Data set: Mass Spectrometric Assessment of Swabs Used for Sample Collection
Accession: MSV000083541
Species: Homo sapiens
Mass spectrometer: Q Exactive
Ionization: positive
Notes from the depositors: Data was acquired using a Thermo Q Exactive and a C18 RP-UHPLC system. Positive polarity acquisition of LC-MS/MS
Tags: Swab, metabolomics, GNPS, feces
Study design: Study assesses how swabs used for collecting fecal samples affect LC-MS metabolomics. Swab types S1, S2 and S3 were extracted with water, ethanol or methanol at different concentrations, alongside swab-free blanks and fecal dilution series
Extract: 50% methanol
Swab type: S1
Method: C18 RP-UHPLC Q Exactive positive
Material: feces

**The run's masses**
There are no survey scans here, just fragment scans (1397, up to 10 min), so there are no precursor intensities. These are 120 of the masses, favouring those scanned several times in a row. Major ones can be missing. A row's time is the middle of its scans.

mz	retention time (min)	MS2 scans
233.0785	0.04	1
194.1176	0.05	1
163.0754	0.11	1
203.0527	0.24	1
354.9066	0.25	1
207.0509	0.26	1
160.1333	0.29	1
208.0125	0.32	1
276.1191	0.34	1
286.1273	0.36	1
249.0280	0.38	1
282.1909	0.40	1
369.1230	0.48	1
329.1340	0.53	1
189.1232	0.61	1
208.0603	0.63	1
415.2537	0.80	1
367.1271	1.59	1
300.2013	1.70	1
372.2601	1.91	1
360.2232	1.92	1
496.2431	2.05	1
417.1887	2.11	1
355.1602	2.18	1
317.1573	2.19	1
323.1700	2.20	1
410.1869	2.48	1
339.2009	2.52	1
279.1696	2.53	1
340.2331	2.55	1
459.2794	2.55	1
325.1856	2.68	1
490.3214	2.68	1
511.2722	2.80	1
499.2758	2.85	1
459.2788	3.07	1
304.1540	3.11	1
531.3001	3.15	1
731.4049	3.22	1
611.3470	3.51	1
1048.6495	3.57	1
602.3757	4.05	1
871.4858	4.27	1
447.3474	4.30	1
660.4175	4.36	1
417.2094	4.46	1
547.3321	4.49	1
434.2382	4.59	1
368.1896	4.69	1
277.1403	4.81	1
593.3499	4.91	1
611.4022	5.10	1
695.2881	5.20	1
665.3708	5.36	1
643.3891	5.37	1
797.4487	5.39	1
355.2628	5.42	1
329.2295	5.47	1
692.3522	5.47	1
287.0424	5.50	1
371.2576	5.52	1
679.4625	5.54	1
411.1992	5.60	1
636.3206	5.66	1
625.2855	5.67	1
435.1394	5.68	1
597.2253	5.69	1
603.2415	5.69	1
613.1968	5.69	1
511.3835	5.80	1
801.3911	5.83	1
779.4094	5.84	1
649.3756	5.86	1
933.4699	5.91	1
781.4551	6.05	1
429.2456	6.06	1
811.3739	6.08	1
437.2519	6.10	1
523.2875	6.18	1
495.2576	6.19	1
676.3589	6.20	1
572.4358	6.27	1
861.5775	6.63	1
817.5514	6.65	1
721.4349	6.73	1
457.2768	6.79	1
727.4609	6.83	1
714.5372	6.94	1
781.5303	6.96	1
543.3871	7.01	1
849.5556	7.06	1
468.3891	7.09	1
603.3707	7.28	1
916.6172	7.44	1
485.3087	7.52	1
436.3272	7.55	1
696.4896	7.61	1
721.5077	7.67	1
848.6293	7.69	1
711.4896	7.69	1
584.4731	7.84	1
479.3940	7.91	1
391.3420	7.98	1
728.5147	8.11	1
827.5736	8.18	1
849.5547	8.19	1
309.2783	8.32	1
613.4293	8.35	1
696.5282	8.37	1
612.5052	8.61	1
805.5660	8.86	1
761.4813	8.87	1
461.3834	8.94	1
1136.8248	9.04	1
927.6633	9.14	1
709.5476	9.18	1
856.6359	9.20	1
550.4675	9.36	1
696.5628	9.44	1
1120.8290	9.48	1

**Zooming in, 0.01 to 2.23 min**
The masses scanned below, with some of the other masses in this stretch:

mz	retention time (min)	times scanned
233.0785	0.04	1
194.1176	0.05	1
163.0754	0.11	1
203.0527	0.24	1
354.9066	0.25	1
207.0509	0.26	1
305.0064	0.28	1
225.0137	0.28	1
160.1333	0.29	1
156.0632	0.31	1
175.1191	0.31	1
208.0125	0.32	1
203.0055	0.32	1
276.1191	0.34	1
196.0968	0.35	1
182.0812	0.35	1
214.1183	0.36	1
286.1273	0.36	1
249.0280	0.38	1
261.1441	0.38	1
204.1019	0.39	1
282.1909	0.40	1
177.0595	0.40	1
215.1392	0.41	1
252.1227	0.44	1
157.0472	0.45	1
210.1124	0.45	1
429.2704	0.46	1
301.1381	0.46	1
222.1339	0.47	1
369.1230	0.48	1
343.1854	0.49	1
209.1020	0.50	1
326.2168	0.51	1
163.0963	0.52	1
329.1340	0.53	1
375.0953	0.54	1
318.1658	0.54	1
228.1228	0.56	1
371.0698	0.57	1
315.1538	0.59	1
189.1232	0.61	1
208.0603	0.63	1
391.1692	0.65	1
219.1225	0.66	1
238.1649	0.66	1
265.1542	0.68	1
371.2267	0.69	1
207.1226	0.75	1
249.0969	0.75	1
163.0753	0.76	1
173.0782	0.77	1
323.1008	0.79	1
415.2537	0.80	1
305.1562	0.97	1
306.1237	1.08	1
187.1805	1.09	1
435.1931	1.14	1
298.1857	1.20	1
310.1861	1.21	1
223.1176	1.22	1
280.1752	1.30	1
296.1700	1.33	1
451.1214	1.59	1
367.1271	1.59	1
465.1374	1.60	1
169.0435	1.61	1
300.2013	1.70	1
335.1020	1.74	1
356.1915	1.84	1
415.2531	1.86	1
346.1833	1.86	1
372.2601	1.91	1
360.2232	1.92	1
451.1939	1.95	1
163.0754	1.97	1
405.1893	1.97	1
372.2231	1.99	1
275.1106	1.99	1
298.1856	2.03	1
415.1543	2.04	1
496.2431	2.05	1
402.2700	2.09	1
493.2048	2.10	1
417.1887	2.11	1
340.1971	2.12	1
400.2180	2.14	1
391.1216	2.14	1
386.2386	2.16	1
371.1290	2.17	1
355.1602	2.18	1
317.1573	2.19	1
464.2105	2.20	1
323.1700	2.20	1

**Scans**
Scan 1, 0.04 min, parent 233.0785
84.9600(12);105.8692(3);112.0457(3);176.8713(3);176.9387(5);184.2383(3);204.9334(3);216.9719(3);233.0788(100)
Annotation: Likely inorganic or metal-containing ion. A better scan would help confirm this. Confidence 0.78.

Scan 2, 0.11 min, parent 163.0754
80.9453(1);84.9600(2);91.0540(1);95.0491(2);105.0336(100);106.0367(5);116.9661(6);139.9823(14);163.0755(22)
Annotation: Composition C10H11O2+; not identified further. Confidence 1.00.
Possible structures for C10H10O2 [M+H]+ (probability): Allyl benzoate, C=CCOC(=O)c1ccccc1 48%; Benzoylacetone, CC(=O)CC(=O)c1ccccc1 17%; none of these 35%
Peak formulas, by exact mass: 105.0336: C7H5O+; 163.0755: precursor

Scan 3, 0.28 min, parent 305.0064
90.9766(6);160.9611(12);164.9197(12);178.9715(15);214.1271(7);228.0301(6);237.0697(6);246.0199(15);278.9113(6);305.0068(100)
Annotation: No confident formula. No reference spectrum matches.

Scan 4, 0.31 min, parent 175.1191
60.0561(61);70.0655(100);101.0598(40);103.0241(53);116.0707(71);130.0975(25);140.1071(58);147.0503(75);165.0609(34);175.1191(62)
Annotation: Tentatively Arginine, NC(N)=NCCCC(N)C(=O)O (C6H14N4O2, [M+H]+). Confidence 0.58. Likely class: Carboxylic acids and derivatives.
Possible structures for C6H14N4O2 [M+H]+ (probability): Arginine, NC(N)=NCCCC(N)C(=O)O 58%; none of these 42%
Peak formulas, by exact mass: 70.0655: C4H8N+; 116.0707: C5H10NO2+; 130.0975: C5H12N3O+; 175.1191: precursor

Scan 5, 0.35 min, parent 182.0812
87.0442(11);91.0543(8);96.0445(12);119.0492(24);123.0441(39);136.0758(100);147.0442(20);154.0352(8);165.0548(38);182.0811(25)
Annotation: C9H11NO3, seen as [M+H]+. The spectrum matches Tyrosine, NC(Cc1ccc(O)cc1)C(=O)O (MSI level 2). Compound class: Organic acids and derivatives / Carboxylic acids and derivatives.
Peak formulas, by exact mass: 91.0543: C7H7+; 119.0492: C8H7O+; 123.0441: C7H7O2+; 136.0758: C8H10NO+; 147.0442: C9H7O2+; 165.0548: C9H9O3+; 182.0811: precursor

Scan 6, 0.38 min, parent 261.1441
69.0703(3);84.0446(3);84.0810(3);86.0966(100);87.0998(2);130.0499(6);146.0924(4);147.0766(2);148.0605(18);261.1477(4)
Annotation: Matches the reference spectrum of Leu-Glu. Formula C11H20N2O5, ion [M+H]+, structure CC(C)CC(N)C(=O)NC(CCC(=O)O)C(=O)O. The spectrum does not separate it from Isoleucylglutamate (CCC(C)C(N)C(=O)NC(CCC(=O)O)C(=O)O). Compound class: Carboxylic acids and derivatives.
Peak formulas, by exact mass: 69.0703: C5H9+; 84.0446: C4H6NO+; 84.0810: C5H10N+; 86.0966: C5H12N+; 130.0499: C5H8NO3+; 147.0766: C5H11N2O3+; 148.0605: C5H10NO4+; 261.1477: precursor

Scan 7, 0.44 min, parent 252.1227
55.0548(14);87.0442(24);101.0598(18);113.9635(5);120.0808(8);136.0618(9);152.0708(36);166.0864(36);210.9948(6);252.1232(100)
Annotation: Composition C13H18NO4+; not identified further. Confidence 0.98.
Peak formulas, by exact mass: 55.0548: C4H7+; 87.0442: C4H7O2+; 101.0598: C5H9O2+; 120.0808: C8H10N+; 152.0708: C8H10NO2+; 166.0864: C9H12NO2+; 252.1232: precursor

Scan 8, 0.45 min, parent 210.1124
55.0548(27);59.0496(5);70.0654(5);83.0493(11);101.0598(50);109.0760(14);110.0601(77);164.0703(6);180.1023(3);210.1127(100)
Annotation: Composition C11H16NO3+; not identified further. Confidence 0.99.
Possible structures for C11H15NO3 [M+H]+ (probability): 5-(4-methyl-2-oxo-1-pyridinyl)pentanoic acid, Cc1ccn(CCCCC(=O)O)c(=O)c1 6%; 5-(3-methyl-2-oxo-1-pyridinyl)pentanoic acid, Cc1cccn(CCCCC(=O)O)c1=O 4%; none of these 90%
Peak formulas, by exact mass: 55.0548: C4H7+; 59.0496: C3H7O+; 70.0654: C4H8N+; 83.0493: C5H7O+; 101.0598: C5H9O2+; 110.0601: C6H8NO+; 164.0703: C9H10NO2+; 180.1023: C10H14NO2+; 210.1127: precursor

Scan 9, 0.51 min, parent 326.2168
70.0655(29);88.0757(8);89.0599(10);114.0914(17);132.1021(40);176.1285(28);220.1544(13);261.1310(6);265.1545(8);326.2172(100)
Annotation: C14H32NO7+; most likely C14H31NO7 as [M+H]+. No structure assigned. Confidence 0.91.
Possible structures for C14H31NO7 [M+H]+ (probability): OCCOCCNCCOCCOCCOCCOCCO 21%; 2-[bis[2-[2-(2-hydroxyethoxy)ethoxy]ethyl]amino]ethanol, OCCOCCOCCN(CCO)CCOCCOCCO 13%; OCCOCCOCCN(CCOCCO)CCOCCO 10%; OCCOCCOCCNCCOCCOCCOCCO 9%; none of these 47%
Peak formulas, by exact mass: 70.0655: C4H8N+; 88.0757: C4H10NO+; 89.0599: C4H9O2+; 114.0914: C6H12NO+; 132.1021: C6H14NO2+; 176.1285: C8H18NO3+; 220.1544: C10H22NO4+; 326.2172: precursor

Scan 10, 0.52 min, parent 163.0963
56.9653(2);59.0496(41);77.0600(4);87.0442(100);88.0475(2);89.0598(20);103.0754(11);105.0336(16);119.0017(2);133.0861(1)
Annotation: Composition C7H15O4+; not identified further. Confidence 1.00.
Peak formulas, by exact mass: 59.0496: C3H7O+; 77.0600: C3H9O2+; 87.0442: C4H7O2+; 89.0598: C4H9O2+; 103.0754: C5H11O2+

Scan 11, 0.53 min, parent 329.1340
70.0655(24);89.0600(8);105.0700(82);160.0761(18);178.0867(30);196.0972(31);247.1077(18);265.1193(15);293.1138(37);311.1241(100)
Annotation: C14H21N2O7+; most likely C14H20N2O7 as [M+H]+. No structure assigned. Confidence 0.89.
Peak formulas, by exact mass: 70.0655: C4H8N+; 89.0600: C4H9O2+; 105.0700: C8H9+; 160.0761: C10H10NO+; 178.0867: C10H12NO2+; 196.0972: C10H14NO3+; 247.1077: C13H15N2O3+; 265.1193: C13H17N2O4+; 293.1138: C14H17N2O5+; 311.1241: C14H19N2O6+

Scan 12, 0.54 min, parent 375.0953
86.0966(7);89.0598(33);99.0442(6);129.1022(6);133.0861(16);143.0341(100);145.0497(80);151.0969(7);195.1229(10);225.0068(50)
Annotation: C12H23O11S+; most likely C12H22O11S as [M+H]+. No structure assigned. Confidence 0.90.
Possible structures for C12H22O11S [M+H]+ (probability): O=C(O)CC(C(=O)OCCOCCOCCOCCO)S(=O)(=O)O (in silico) 12%; O=C(CC(C(=O)O)S(=O)(=O)O)OCCOCCOCCOCCO (in silico) 3%; none of these 85%
Peak formulas, by exact mass: 89.0598: C4H9O2+; 99.0442: C5H7O2+; 143.0341: C6H7O4+; 145.0497: C6H9O4+; 151.0969: C6H15O4+; 195.1229: C8H19O5+; 225.0068: C6H9O7S+

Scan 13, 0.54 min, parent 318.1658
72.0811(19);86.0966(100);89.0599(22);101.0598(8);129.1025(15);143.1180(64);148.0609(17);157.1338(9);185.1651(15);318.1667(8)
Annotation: [M+H]+ of C13H23N3O6; a weak lead is Leu-Gly-Glu, CC(C)CC(N)C(=O)NCC(=O)NC(CCC(=O)O)C(=O)O or something close to it. Confidence 0.51. Likely class: Polypeptides.
Peak formulas, by exact mass: 72.0811: C4H10N+; 86.0966: C5H12N+; 89.0599: C4H9O2+; 101.0598: C5H9O2+; 129.1025: C6H13N2O+; 143.1180: C7H15N2O+; 148.0609: C5H10NO4+; 157.1338: C8H17N2O+; 185.1651: C10H21N2O+; 318.1667: precursor

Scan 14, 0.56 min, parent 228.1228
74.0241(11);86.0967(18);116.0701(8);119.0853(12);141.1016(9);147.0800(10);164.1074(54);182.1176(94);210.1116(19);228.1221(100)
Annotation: C11H18NO4+; most likely C11H17NO4 as [M+H]+. No structure assigned. Confidence 0.96. Likely class: Carboxylic acids and derivatives.
Peak formulas, by exact mass: 74.0241: C2H4NO2+; 86.0967: C5H12N+; 116.0701: C5H10NO2+; 119.0853: C9H11+; 147.0800: C10H11O+; 164.1074: C10H14NO+; 182.1176: C10H16NO2+; 228.1221: precursor

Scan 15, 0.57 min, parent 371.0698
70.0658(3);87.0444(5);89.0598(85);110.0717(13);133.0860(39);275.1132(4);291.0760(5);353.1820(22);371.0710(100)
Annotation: Fragments with one fitting formula: 110.0717 C5H8N3+, 89.0598 C4H9O2+, 87.0444 C4H7O2+. No confident formula. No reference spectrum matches.

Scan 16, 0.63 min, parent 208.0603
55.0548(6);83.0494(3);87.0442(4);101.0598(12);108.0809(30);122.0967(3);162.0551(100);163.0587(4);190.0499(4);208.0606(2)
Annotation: C10H10NO4+; most likely C10H9NO4 as [M+H]+. No structure assigned. Confidence 0.92.
Peak formulas, by exact mass: 55.0548: C4H7+; 87.0442: C4H7O2+; 108.0809: C7H10N+; 162.0551: C9H8NO2+; 190.0499: C10H8NO3+; 208.0606: precursor

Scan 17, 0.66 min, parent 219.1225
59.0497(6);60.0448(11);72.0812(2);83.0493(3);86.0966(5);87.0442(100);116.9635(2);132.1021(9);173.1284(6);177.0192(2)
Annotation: Composition C10H19O5+; not identified further. Another ion of the same compound would help confirm this. Confidence 0.97.
Peak formulas, by exact mass: 59.0497: C3H7O+; 87.0442: C4H7O2+

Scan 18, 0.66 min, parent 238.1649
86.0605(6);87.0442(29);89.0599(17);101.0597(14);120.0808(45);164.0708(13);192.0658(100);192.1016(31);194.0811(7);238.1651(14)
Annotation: Tentative composition C10H24NO5+. Another ion of the same compound would help confirm this.

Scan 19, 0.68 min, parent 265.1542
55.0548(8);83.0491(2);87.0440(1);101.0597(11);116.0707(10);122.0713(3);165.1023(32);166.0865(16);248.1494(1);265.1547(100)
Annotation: Composition C14H21N2O3+; not identified further. Confidence 0.99.
Peak formulas, by exact mass: 55.0548: C4H7+; 83.0491: C5H7O+; 87.0440: C4H7O2+; 101.0597: C5H9O2+; 116.0707: C5H10NO2+; 165.1023: C9H13N2O+; 166.0865: C9H12NO2+; 265.1547: precursor

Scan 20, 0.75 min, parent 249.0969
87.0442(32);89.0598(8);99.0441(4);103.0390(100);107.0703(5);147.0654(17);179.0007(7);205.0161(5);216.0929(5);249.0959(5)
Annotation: C10H17O7+; most likely C10H16O7 as [M+H]+. No structure assigned. Confidence 0.87.
Possible structures for C10H16O7 [M+H]+ (probability): 1,4,7,10,13-pentaoxacyclopentadecane-2,6-dione, O=C1COCC(=O)OCCOCCOCCO1 19%; 1,4,7,10,13-pentaoxacyclopentadecane-2,12-dione, O=C1COCCOCCOCC(=O)OCCO1 4%; O=C1COCCOCCOCCOC(=O)CO1 (in silico) 3%; O=C1COCCOCC(=O)OCCOCCO1 (in silico) 3%; none of these 71%
Peak formulas, by exact mass: 87.0442: C4H7O2+; 89.0598: C4H9O2+; 99.0441: C5H7O2+; 103.0390: C4H7O3+; 107.0703: C4H11O3+; 147.0654: C6H11O4+; 249.0959: precursor

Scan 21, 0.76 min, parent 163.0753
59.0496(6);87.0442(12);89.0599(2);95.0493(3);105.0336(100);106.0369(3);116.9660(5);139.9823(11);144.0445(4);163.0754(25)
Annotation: Composition C10H11O2+; not identified further. Confidence 1.00.
Possible structures for C10H10O2 [M+H]+ (probability): Allyl benzoate, C=CCOC(=O)c1ccccc1 48%; Benzoylacetone, CC(=O)CC(=O)c1ccccc1 17%; none of these 35%
Peak formulas, by exact mass: 59.0496: C3H7O+; 87.0442: C4H7O2+; 105.0336: C7H5O+; 163.0754: precursor

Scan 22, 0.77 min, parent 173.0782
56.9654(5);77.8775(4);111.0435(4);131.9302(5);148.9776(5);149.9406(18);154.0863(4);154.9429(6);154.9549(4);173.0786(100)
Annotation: Composition C6H14NaO4+; not identified further. Another ion of the same compound would help confirm this.

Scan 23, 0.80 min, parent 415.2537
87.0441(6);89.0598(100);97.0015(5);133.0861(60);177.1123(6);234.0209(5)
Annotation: Nonaethylene glycol, OCCOCCOCCOCCOCCOCCOCCOCCOCCO or a close isomer (C18H38O10, [M+H]+). Confidence 0.93. Likely class: Organooxygen compounds.
Possible structures for C18H38O10 [M+H]+ (probability): Nonaethylene glycol, OCCOCCOCCOCCOCCOCCOCCOCCOCCO 46%; none of these 54%
Peak formulas, by exact mass: 87.0441: C4H7O2+; 89.0598: C4H9O2+

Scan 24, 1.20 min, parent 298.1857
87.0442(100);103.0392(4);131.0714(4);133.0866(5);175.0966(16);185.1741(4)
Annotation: C12H28NO7+; most likely C12H24O7 as [M+NH4]+. No structure assigned. Confidence 0.98.
Possible structures for C12H24O7 [M+NH4]+ (probability): O=CCOCCOCCOCCOCCOCCO 10%; 1,4,7,10,13,16-hexaoxacyclooctadecan-2-ol, OC1COCCOCCOCCOCCOCCO1 6%; none of these 84%
Peak formulas, by exact mass: 87.0442: C4H7O2+; 103.0392: C4H7O3+

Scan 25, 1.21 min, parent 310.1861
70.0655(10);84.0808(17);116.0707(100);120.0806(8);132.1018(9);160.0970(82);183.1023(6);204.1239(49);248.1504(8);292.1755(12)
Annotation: C13H28NO7+; most likely C13H27NO7 as [M+H]+. No structure assigned. Confidence 0.96.
Possible structures for C13H27NO7 [M+H]+ (probability): O=CN(CCOCCOCCO)CCOCCOCCO (in silico) 16%; CNC(=O)COCCOCCOCCOCCOCCO 5%; none of these 79%
Peak formulas, by exact mass: 70.0655: C4H8N+; 84.0808: C5H10N+; 116.0707: C5H10NO2+; 120.0806: C8H10N+; 132.1018: C6H14NO2+; 160.0970: C7H14NO3+; 183.1023: C10H15O3+; 204.1239: C9H18NO4+; 248.1504: C11H22NO5+; 292.1755: C13H26NO6+

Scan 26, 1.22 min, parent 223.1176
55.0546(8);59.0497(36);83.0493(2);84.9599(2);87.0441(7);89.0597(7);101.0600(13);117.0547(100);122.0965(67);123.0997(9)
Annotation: C9H19O6+; most likely C9H18O6 as [M+H]+. No structure assigned. Confidence 0.97.
Peak formulas, by exact mass: 55.0546: C4H7+; 59.0497: C3H7O+; 87.0441: C4H7O2+; 89.0597: C4H9O2+; 101.0600: C5H9O2+; 117.0547: C5H9O3+

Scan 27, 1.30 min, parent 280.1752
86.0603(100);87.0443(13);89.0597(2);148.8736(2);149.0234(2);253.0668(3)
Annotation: Composition C12H26NO6+; not identified further. Confidence 0.96.
Peak formulas, by exact mass: 86.0603: C4H8NO+; 87.0443: C4H7O2+

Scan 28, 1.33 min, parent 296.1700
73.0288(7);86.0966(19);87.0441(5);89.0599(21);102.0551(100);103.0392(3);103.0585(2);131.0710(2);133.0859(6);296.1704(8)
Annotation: Composition C12H26NO7+; not identified further. Confidence 1.00. Likely class: Carboxylic acids and derivatives.
Peak formulas, by exact mass: 73.0288: C3H5O2+; 86.0966: C5H12N+; 87.0441: C4H7O2+; 89.0599: C4H9O2+; 102.0551: C4H8NO2+; 296.1704: precursor

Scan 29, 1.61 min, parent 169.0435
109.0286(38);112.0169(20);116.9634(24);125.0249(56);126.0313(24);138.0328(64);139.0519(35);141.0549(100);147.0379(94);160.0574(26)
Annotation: No confident formula. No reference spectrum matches.

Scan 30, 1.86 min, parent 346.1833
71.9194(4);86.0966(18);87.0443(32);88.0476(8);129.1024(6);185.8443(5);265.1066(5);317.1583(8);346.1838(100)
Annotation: Fragments with one fitting formula: 129.1024 C6H13N2O+, 87.0443 C4H7O2+, 86.0966 C5H12N+. Tentative formulas, best first: C20H28NO2S+, score 0.30. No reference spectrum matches.

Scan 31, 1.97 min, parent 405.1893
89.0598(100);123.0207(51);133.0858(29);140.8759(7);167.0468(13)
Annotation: Fragments with one fitting formula: 89.0598 C4H9O2+. No confident formula. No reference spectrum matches.

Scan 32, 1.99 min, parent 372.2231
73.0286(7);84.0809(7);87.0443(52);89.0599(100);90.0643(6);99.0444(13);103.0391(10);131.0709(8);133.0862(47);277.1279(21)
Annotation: C15H34NO9+; most likely C15H30O9 as [M+NH4]+. No structure assigned. Confidence 0.90.
Possible structures for C15H30O9 [M+NH4]+ (probability): O=C(O)CCOCCOCCOCCOCCOCCOCCO 23%; COC(=O)COCCOCCOCCOCCOCCOCCO 10%; none of these 67%
Peak formulas, by exact mass: 73.0286: C3H5O2+; 87.0443: C4H7O2+; 89.0599: C4H9O2+; 99.0444: C5H7O2+; 103.0391: C4H7O3+; 131.0709: C6H11O3+; 277.1279: C12H21O7+

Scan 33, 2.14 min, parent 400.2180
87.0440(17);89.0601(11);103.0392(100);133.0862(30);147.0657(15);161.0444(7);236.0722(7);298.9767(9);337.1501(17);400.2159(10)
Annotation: C16H34NO10+; most likely C16H30O10 as [M+NH4]+. No structure assigned. Confidence 0.80.
Peak formulas, by exact mass: 87.0440: C4H7O2+; 89.0601: C4H9O2+; 103.0392: C4H7O3+; 147.0657: C6H11O4+; 161.0444: C6H9O5+; 337.1501: C14H25O9+; 400.2159: precursor

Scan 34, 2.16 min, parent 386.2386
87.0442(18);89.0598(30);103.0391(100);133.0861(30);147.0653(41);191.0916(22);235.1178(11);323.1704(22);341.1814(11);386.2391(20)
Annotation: C16H36NO9+; most likely C16H32O9 as [M+NH4]+. No structure assigned. Confidence 0.95.
Possible structures for C16H32O9 [M+NH4]+ (probability): CCOC(=O)COCCOCCOCCOCCOCCOCCO 14%; none of these 86%
Peak formulas, by exact mass: 87.0442: C4H7O2+; 89.0598: C4H9O2+; 103.0391: C4H7O3+; 147.0653: C6H11O4+; 191.0916: C8H15O5+; 323.1704: C14H27O8+; 341.1814: C14H29O9+; 386.2391: precursor

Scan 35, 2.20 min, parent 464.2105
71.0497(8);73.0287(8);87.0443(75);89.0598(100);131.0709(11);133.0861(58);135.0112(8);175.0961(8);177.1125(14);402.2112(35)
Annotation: Fragments with one fitting formula: 131.0709 C6H11O3+, 89.0598 C4H9O2+, 87.0443 C4H7O2+, 73.0287 C3H5O2+, 71.0497 C4H7O+. Tentative formulas, best first: C24H34NO6S+, score 0.39; C20H34NO11+, score 0.20. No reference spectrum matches.

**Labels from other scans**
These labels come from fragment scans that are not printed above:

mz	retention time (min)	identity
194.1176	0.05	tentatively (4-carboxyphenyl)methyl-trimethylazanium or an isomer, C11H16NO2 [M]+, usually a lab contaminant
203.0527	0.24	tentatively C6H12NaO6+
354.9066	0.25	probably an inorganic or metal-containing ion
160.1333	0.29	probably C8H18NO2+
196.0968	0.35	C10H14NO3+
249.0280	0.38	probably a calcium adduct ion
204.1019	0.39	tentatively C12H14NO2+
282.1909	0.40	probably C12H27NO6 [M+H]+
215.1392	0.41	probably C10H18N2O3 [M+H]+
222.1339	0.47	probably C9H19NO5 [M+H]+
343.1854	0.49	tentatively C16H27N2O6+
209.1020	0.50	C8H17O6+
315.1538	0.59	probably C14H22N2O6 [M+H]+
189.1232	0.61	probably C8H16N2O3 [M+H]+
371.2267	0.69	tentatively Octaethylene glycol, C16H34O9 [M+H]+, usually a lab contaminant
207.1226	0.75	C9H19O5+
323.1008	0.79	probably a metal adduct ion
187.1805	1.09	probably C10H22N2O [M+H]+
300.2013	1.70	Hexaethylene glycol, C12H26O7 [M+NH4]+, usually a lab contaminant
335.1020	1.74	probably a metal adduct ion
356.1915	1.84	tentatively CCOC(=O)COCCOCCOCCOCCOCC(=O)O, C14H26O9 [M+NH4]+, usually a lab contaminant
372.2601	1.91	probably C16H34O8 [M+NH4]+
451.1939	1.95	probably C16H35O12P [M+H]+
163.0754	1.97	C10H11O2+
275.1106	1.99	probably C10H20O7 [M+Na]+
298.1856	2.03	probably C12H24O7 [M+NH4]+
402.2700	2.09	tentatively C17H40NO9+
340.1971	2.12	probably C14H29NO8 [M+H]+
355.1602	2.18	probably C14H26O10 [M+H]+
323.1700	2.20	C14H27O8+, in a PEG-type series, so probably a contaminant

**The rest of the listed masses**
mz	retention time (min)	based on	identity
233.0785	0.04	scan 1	probably an inorganic or metal-containing ion
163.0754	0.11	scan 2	C10H11O2+
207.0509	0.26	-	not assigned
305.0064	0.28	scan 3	not assigned
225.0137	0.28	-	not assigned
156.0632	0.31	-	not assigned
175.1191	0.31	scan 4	tentatively Arginine, C6H14N4O2 [M+H]+
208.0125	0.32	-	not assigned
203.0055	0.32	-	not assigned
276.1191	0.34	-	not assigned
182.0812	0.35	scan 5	putatively Tyrosine, C9H11NO3 [M+H]+
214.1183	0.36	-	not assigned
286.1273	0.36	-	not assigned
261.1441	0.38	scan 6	putatively Leu-Glu or an isomer, C11H20N2O5 [M+H]+
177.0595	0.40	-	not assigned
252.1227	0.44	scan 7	C13H18NO4+
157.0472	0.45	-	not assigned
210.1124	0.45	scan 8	C11H16NO3+
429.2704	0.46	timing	probably [2M+H]+ of the molecule that gives 215.1392 (C10H18N2O3)
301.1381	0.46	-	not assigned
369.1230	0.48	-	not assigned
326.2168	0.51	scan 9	probably C14H31NO7 [M+H]+
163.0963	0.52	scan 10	C7H15O4+
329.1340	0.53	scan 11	probably C14H20N2O7 [M+H]+
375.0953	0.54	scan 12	probably C12H22O11S [M+H]+
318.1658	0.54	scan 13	tentatively Leu-Gly-Glu or an isomer, C13H23N3O6 [M+H]+
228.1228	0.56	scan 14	probably C11H17NO4 [M+H]+
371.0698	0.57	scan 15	not assigned
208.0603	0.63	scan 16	probably C10H9NO4 [M+H]+
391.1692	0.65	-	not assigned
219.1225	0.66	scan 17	probably C10H19O5+
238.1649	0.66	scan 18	tentatively C10H24NO5+
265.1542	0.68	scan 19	C14H21N2O3+
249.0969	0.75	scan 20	probably C10H16O7 [M+H]+
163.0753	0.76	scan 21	C10H11O2+
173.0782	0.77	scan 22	probably C6H14NaO4+
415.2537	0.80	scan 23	Nonaethylene glycol or an isomer, C18H38O10 [M+H]+, usually a lab contaminant
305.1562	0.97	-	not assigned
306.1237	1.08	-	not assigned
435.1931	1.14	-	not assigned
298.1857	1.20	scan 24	probably C12H24O7 [M+NH4]+
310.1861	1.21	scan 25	probably C13H27NO7 [M+H]+
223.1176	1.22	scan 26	probably C9H18O6 [M+H]+
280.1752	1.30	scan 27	C12H26NO6+
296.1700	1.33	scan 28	C12H26NO7+
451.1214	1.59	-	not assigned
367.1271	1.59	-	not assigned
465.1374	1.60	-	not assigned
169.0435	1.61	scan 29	not assigned
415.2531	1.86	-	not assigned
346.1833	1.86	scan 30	not assigned
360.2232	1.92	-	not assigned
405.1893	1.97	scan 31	not assigned
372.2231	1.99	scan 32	probably C15H30O9 [M+NH4]+
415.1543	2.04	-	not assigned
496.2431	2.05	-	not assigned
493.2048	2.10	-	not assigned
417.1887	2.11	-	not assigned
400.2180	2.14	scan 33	probably C16H30O10 [M+NH4]+
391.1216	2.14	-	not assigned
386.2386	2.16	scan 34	probably C16H32O9 [M+NH4]+
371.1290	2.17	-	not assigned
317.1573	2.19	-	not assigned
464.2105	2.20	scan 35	not assigned

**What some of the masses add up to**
- At 0.41 min, 2 masses probably come from one molecule, C10H18N2O3: 215.1392 [M+H]+ and 429.2704 [2M+H]+.